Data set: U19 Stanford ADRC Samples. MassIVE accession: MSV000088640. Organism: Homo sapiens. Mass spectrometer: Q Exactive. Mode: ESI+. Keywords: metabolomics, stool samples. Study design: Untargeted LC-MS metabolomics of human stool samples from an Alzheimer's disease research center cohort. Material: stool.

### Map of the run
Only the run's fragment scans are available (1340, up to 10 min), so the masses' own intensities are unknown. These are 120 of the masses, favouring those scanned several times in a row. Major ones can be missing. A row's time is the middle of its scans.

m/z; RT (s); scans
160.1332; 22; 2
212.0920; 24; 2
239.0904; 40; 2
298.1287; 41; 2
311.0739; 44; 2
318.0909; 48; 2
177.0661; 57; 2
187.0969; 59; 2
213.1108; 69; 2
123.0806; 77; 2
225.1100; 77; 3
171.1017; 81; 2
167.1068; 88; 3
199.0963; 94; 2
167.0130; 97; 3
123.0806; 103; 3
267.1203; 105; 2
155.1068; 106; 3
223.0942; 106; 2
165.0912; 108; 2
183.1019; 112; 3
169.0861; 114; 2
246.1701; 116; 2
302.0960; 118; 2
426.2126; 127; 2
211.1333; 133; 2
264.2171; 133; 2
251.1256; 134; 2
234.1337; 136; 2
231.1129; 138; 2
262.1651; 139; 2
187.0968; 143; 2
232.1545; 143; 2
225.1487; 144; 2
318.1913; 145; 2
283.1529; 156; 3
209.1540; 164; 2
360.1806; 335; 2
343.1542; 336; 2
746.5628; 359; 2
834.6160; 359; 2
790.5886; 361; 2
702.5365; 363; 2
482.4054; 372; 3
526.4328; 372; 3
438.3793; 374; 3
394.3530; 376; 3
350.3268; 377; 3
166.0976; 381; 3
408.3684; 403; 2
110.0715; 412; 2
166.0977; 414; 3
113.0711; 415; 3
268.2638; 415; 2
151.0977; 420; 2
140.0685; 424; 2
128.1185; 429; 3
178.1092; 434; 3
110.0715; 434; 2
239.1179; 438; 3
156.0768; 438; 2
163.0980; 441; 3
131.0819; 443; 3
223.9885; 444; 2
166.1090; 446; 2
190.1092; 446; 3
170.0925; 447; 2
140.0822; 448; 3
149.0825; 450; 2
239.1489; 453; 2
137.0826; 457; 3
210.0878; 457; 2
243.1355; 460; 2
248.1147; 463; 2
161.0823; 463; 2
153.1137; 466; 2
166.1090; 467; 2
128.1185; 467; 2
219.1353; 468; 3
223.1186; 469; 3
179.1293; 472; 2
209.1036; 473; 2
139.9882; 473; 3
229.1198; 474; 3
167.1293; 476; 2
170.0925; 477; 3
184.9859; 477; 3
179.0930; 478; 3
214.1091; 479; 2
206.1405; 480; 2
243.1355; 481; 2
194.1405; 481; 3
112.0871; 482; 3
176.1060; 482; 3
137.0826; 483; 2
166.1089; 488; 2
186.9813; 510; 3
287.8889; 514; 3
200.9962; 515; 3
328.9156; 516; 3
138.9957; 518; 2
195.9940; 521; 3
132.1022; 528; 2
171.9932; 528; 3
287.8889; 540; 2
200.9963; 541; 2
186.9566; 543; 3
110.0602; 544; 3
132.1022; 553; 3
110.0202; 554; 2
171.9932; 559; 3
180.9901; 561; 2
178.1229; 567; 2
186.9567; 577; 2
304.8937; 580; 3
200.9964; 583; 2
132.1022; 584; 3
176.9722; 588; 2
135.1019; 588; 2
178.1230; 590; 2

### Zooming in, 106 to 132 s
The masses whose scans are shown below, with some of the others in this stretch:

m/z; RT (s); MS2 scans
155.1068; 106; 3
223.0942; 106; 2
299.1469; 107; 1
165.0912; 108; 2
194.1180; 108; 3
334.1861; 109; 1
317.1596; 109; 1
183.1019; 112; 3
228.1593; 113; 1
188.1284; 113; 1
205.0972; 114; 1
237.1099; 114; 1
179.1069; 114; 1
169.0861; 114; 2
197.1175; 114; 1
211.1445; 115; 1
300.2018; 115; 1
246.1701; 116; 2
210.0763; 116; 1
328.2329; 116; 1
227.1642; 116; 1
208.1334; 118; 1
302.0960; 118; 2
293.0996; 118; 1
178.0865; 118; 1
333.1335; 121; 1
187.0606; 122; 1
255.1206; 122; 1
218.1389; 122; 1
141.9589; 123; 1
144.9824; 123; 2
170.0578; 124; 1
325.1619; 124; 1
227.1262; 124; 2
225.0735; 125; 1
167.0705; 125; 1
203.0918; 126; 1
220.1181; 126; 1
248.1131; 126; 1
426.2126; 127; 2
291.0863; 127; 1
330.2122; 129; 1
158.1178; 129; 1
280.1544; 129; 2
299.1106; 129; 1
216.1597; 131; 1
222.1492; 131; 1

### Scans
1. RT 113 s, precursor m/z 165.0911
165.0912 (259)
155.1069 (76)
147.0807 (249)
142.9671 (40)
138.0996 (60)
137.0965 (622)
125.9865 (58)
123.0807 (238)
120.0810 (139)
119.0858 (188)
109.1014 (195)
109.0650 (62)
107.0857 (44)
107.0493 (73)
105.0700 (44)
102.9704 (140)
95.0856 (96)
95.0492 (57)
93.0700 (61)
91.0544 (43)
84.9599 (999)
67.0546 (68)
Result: Neutral losses: H2O to 147.0807, CO to 137.0965, C2H2O to 123.0807, CH2O2 to 119.0858. Small ions: 137.0965 C9H13O+, 123.0807 C8H11O+, 120.0810 C8H10N+, 119.0858 C9H11+, 109.1014 C8H13+, 109.0650 C7H9O+, 107.0493 C7H7O+, 95.0856 C7H11+, 95.0492 C6H7O+, 93.0700 C7H9+, 67.0546 C5H7+.

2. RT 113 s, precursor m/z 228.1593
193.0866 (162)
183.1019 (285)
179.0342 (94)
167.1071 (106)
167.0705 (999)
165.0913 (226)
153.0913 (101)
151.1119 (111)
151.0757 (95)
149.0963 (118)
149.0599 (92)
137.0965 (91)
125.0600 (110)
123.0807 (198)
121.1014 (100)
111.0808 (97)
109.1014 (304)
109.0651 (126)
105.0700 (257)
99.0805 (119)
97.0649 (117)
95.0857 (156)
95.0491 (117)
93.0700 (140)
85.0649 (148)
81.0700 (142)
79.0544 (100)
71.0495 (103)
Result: The ion is C12H22NO3+.
Peak assignments:
183.1019 C10H15O3+ (loss of C2H7N)
167.1071 C10H15O2+ (loss of C2H7NO)
165.0913 C10H13O2+
153.0913 C9H13O2+ (loss of C3H9NO)
151.1119 C10H15O+ (loss of C2H7NO2)
151.0757 C9H11O2+
149.0963 C10H13O+
137.0965 C9H13O+ (loss of C3H9NO2)
125.0600 C7H9O2+
123.0807 C8H11O+
121.1014 C9H13+
111.0808 C7H11O+
109.1014 C8H13+
109.0651 C7H9O+
105.0700 C8H9+
99.0805 C6H11O+
97.0649 C6H9O+
95.0857 C7H11+
95.0491 C6H7O+
93.0700 C7H9+
85.0649 C5H9O+
81.0700 C6H9+
79.0544 C6H7+
71.0495 C4H7O+

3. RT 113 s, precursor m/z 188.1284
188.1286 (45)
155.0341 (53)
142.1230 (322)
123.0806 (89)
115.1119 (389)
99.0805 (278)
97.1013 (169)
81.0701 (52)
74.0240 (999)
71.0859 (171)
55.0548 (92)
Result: [M+H]+ of C9H17NO3, probably 2-amino-4-oxononanoic acid, CCCCCC(=O)CC(N)C(=O)O. Likely class: Carboxylic acids and derivatives.
Peak assignments:
188.1286 C9H18NO3+ (precursor)
142.1230 C8H16NO+ (loss of CH2O2)
123.0806 C8H11O+
115.1119 C7H15O+ (piece *CC(=O)CCCCC)
99.0805 C6H11O+ (piece *C(=O)CCCCC)
97.1013 C7H13+ (loss of C2H5NO3)
81.0701 C6H9+
74.0240 C2H4NO2+
71.0859 C5H11+ (piece *CCCCC)
55.0548 C4H7+
Candidates for C9H17NO3 [M+H]+, with the chance of each:
2-amino-4-oxononanoic acid, CCCCCC(=O)CC(N)C(=O)O: 70%
not listed: 30%

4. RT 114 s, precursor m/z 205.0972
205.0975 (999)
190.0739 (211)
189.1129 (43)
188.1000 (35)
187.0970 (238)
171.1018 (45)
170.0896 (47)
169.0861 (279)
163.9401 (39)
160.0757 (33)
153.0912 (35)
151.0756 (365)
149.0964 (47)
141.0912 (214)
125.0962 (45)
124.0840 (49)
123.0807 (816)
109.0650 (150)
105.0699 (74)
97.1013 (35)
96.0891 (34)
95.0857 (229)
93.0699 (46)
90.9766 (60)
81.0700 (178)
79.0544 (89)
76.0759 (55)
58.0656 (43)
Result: C11H13N2O2+; most likely C11H12N2O2 as [M+H]+. No structure assigned.
Peak assignments:
205.0975 C11H13N2O2+ (precursor)
190.0739 C10H10N2O2+•
160.0757 C10H10NO+ (loss of CH3NO)
151.0756 C9H11O2+ (loss of C2H2N2)
149.0964 C10H13O+ (loss of CN2O)
123.0807 C8H11O+ (loss of C3H2N2O)
109.0650 C7H9O+ (loss of C4H4N2O)
105.0699 C8H9+
95.0857 C7H11+
93.0699 C7H9+
81.0700 C6H9+
79.0544 C6H7+
58.0656 C3H8N+

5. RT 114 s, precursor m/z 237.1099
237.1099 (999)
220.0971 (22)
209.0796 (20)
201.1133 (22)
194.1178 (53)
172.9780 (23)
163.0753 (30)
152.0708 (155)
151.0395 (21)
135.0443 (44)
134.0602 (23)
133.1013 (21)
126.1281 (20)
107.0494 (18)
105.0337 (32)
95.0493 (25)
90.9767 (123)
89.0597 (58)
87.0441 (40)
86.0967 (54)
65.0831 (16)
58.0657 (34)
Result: Neutral losses: C2H4 to 209.0796. Small ions: 95.0493 C6H7O+, 89.0597 C4H9O2+, 87.0441 C4H7O2+, 86.0967 C5H12N+, 58.0657 C3H8N+. Possible markers: 89.0597 (polyethylene glycol unit), 86.0967 (leucine or isoleucine immonium).

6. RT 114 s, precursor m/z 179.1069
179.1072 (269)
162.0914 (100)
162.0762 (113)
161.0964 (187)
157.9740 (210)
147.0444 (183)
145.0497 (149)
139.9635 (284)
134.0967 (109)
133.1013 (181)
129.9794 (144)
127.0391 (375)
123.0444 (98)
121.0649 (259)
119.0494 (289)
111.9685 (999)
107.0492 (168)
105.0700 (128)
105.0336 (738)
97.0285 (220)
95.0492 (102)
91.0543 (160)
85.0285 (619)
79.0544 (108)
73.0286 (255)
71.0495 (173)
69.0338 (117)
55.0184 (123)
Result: Neutral losses: H2O to 161.0964, CH2O2 to 133.1013. Small ions: 134.0967 C9H12N+, 133.1013 C10H13+, 123.0444 C7H7O2+, 121.0649 C8H9O+, 107.0492 C7H7O+, 105.0700 C8H9+, 97.0285 C5H5O2+, 95.0492 C6H7O+, 91.0543 C7H7+, 85.0285 C4H5O2+, 79.0544 C6H7+, 73.0286 C3H5O2+, 71.0495 C4H7O+, 69.0338 C4H5O+, 55.0184 C3H3O+. Possible markers: 91.0543 (benzyl or tropylium).

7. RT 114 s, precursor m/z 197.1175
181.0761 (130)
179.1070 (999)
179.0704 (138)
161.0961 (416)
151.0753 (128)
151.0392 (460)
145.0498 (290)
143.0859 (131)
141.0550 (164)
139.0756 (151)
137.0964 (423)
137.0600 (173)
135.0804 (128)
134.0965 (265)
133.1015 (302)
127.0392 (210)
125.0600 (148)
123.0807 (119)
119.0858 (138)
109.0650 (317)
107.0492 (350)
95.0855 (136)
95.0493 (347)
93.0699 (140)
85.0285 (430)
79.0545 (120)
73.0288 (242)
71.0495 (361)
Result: Neutral losses: H2O to 179.1070, 2 H2O to 161.0961, C2H4O2 to 137.0964, CH2O2 + H2O to 133.1015. Small ions: 141.0550 C7H9O3+, 139.0756 C8H11O2+, 137.0964 C9H13O+, 137.0600 C8H9O2+, 135.0804 C9H11O+, 134.0965 C9H12N+, 133.1015 C10H13+, 127.0392 C6H7O3+, 125.0600 C7H9O2+, 123.0807 C8H11O+, 119.0858 C9H11+, 109.0650 C7H9O+, 107.0492 C7H7O+, 95.0855 C7H11+, 95.0493 C6H7O+, 93.0699 C7H9+, 85.0285 C4H5O2+, 79.0545 C6H7+, 73.0288 C3H5O2+, 71.0495 C4H7O+.

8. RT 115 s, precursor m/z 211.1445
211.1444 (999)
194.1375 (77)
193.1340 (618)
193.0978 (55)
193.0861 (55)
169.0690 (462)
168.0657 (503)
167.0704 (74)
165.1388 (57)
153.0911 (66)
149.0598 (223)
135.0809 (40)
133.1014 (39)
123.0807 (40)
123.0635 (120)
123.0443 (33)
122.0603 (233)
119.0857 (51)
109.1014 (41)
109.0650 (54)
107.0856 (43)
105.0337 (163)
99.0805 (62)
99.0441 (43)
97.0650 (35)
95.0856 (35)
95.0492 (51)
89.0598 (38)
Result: Ion formula probably C11H19N2O2+.

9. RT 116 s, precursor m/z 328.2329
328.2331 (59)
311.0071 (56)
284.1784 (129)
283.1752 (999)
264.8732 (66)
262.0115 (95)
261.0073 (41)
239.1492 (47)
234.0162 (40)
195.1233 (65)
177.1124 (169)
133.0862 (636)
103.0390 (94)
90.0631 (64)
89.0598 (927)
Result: [M+NH4]+ of C14H30O7; best candidate, uncertain: CCOCCOCCOCCOCCOCCOCCO. Likely class: Organooxygen compounds.
Peak assignments:
328.2331 C14H34NO7+ (precursor)
283.1752 C12H27O7+ (loss of C2H7N)
239.1492 C10H23O6+ (loss of C4H11NO)
195.1233 C8H19O5+
177.1124 C8H17O4+
133.0862 C6H13O3+
103.0390 C4H7O3+
89.0598 C4H9O2+
Candidates for C14H30O7 [M+NH4]+, with the chance of each:
CCOCCOCCOCCOCCOCCOCCO: 60%
not listed: 40%

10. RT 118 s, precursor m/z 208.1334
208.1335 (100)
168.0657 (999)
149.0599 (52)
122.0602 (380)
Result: Ion formula probably C12H18NO2+. Some main peaks are unassigned, so the spectrum may be mixed.

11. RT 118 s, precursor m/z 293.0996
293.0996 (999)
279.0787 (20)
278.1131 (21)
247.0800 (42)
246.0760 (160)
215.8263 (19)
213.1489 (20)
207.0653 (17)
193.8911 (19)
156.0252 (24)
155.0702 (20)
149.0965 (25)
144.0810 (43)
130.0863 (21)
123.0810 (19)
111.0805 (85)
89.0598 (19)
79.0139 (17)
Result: Ion formula probably C13H18NaO6+. This ion alone may not settle the call.

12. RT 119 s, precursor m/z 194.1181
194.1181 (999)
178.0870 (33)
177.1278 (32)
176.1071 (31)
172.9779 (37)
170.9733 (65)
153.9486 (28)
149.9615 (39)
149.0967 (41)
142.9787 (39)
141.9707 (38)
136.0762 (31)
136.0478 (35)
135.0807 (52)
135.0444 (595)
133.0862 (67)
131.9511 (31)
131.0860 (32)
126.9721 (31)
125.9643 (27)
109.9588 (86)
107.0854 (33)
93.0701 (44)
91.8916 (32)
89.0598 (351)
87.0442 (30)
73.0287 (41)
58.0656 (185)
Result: Ion formula probably C11H16NO2+.
Peak assignments:
194.1181 C11H16NO2+ (precursor)
178.0870 C10H12NO2+ (loss of CH4)
176.1071 C11H14NO+ (loss of H2O)
149.0967 C10H13O+ (loss of CH3NO)
136.0762 C8H10NO+ (loss of C3H6O)
135.0807 C9H11O+ (loss of C2H5NO)
135.0444 C8H7O2+ (loss of C3H9N)
131.0860 C10H11+ (loss of CH5NO2)
107.0854 C8H11+ (loss of C3H5NO2)
93.0701 C7H9+
87.0442 C4H7O2+
73.0287 C3H5O2+
58.0656 C3H8N+
Candidates for C11H16NO2 [M]+, with the chance of each:
(3-carboxyphenyl)methyl-trimethylazanium, C[N+](C)(C)Cc1cccc(C(=O)O)c1: 30%
(4-carboxyphenyl)methyl-trimethylazanium, C[N+](C)(C)Cc1ccc(C(=O)O)cc1: 5%
not listed: 65%

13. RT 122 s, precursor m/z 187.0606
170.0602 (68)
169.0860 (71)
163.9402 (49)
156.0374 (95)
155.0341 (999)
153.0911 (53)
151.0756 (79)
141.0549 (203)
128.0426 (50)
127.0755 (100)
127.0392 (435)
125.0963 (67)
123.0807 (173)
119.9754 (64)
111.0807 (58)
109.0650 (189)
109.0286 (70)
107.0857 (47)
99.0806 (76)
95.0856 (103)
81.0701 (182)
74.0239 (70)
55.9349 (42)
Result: C8H11O5+; most likely C8H10O5 as [M+H]+. No structure assigned.
Peak assignments:
155.0341 C7H7O4+ (loss of CH4O)
141.0549 C7H9O3+ (loss of CH2O2)
127.0392 C6H7O3+ (loss of C2H4O2)
109.0650 C7H9O+ (loss of CH2O4)
109.0286 C6H5O2+ (loss of C2H6O3)
99.0806 C6H11O+ (loss of C2O4)
81.0701 C6H9+

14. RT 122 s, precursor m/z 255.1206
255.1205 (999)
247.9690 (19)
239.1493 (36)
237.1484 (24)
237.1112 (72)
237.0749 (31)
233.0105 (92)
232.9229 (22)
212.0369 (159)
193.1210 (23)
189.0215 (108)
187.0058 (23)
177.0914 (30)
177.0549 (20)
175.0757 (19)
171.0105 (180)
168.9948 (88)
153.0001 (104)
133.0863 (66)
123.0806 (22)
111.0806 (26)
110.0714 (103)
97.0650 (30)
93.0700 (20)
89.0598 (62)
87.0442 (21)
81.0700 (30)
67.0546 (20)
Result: Neutral losses: H2O to 237.1112. Small ions: 133.0863 C6H13O3+, 111.0806 C7H11O+, 110.0714 C5H8N3+, 97.0650 C6H9O+, 93.0700 C7H9+, 89.0598 C4H9O2+, 87.0442 C4H7O2+, 81.0700 C6H9+, 67.0546 C5H7+. Possible markers: 133.0863 (polyethylene glycol unit), 110.0714 (histidine immonium), 89.0598 (polyethylene glycol unit).

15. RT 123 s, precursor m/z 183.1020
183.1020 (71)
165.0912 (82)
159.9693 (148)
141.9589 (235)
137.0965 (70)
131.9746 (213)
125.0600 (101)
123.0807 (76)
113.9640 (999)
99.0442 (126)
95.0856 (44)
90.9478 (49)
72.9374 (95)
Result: The ion is C10H15O3+. May be an in-source fragment. Some main peaks are unassigned, so the spectrum may be mixed.

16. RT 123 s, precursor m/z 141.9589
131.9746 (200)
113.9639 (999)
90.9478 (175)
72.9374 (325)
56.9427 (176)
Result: Reads as iron adduct ion (FeC3H4NO2+).

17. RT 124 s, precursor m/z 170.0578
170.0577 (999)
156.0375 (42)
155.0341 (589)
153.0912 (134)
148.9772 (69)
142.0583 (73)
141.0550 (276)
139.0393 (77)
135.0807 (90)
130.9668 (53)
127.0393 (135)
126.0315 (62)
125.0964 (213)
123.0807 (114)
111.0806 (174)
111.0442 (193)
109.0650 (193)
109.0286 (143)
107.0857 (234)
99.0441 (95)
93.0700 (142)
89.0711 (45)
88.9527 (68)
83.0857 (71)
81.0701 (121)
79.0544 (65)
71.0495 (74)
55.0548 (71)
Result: C6H13KNO2+; most likely C6H13NO2 as [M+K]+. No structure assigned. This ion alone may not settle the call.
Peak assignments:
170.0577 C6H13KNO2+ (precursor)
126.0315 C4H9KNO+ (loss of C2H4O)
99.0441 C5H7O2+
83.0857 C6H11+ (loss of H2KNO2)
81.0701 C6H9+
79.0544 C6H7+
71.0495 C4H7O+ (loss of C2H6KNO)
55.0548 C4H7+

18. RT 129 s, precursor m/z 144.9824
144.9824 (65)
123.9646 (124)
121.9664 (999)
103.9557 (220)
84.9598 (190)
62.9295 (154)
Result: Reads as inorganic or metal-containing ion.

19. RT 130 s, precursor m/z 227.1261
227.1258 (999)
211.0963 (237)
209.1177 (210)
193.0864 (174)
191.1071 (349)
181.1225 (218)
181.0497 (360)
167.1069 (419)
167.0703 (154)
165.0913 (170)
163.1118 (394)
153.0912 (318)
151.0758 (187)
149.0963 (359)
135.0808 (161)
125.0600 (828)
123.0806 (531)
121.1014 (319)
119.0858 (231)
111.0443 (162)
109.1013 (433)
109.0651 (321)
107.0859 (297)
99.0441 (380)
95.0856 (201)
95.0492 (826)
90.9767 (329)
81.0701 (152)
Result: Small ions: 167.1069 C10H15O2+, 165.0913 C10H13O2+, 163.1118 C11H15O+, 153.0912 C9H13O2+, 151.0758 C9H11O2+, 149.0963 C10H13O+, 123.0806 C8H11O+, 121.1014 C9H13+, 119.0858 C9H11+, 111.0443 C6H7O2+, 109.1013 C8H13+, 109.0651 C7H9O+, 99.0441 C5H7O2+, 95.0856 C7H11+, 95.0492 C6H7O+, 81.0701 C6H9+.

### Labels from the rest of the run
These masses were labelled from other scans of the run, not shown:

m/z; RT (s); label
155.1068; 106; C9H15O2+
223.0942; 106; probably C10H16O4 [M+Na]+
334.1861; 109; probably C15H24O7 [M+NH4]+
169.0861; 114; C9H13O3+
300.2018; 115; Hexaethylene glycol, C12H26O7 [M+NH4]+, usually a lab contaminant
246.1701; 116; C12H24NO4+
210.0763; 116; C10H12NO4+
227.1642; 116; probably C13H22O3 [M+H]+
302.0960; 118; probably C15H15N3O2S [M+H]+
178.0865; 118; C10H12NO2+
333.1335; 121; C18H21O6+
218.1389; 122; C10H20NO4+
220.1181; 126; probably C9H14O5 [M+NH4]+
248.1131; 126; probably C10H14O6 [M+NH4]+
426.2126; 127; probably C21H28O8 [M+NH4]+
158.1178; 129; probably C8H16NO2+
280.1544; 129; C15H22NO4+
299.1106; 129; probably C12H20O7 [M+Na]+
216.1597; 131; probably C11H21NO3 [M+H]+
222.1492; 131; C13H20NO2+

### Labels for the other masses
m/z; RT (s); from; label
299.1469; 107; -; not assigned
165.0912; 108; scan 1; not assigned
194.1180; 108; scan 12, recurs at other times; tentatively C11H16NO2+ (perhaps background, or a peak's tail)
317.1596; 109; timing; probably [M+H]+ of the molecule that gives 334.1861 (C15H24O7)
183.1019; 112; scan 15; probably C10H15O3+ (the spectrum may be mixed)
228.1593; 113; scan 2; C12H22NO3+
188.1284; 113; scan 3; likely 2-amino-4-oxononanoic acid, C9H17NO3 [M+H]+
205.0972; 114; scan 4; probably C11H12N2O2 [M+H]+
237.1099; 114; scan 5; not assigned
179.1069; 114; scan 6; not assigned
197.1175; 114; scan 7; not assigned
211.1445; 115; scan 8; tentatively C11H19N2O2+
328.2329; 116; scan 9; tentatively CCOCCOCCOCCOCCOCCOCCO, C14H30O7 [M+NH4]+, usually a lab contaminant
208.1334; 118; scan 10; tentatively C12H18NO2+ (the spectrum may be mixed)
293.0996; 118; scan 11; tentatively C13H18NaO6+
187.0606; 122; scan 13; probably C8H10O5 [M+H]+
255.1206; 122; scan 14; not assigned
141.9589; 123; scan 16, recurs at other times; probably an iron adduct ion (perhaps background, or a peak's tail)
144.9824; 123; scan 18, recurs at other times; probably an inorganic or metal-containing ion (perhaps background, or a peak's tail)
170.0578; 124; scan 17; probably C6H13NO2 [M+K]+
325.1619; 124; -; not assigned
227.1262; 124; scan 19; not assigned
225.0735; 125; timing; probably [M+Na]+ of the molecule that gives 220.1181 (C9H14O5)
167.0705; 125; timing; probably [M+H-2H2O]+ of the molecule that gives 220.1181 (C9H14O5)
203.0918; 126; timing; probably [M+H]+ of the molecule that gives 220.1181 (C9H14O5)
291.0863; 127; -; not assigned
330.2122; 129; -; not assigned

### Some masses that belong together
- At 109 s, 2 masses probably come from one molecule, C15H24O7: 334.1861 [M+NH4]+ and 317.1596 [M+H]+.
- At 126 s, 4 masses probably come from one molecule, C9H14O5: 220.1181 [M+NH4]+, 203.0918 [M+H]+, 225.0735 [M+Na]+ and 167.0705 [M+H-2H2O]+.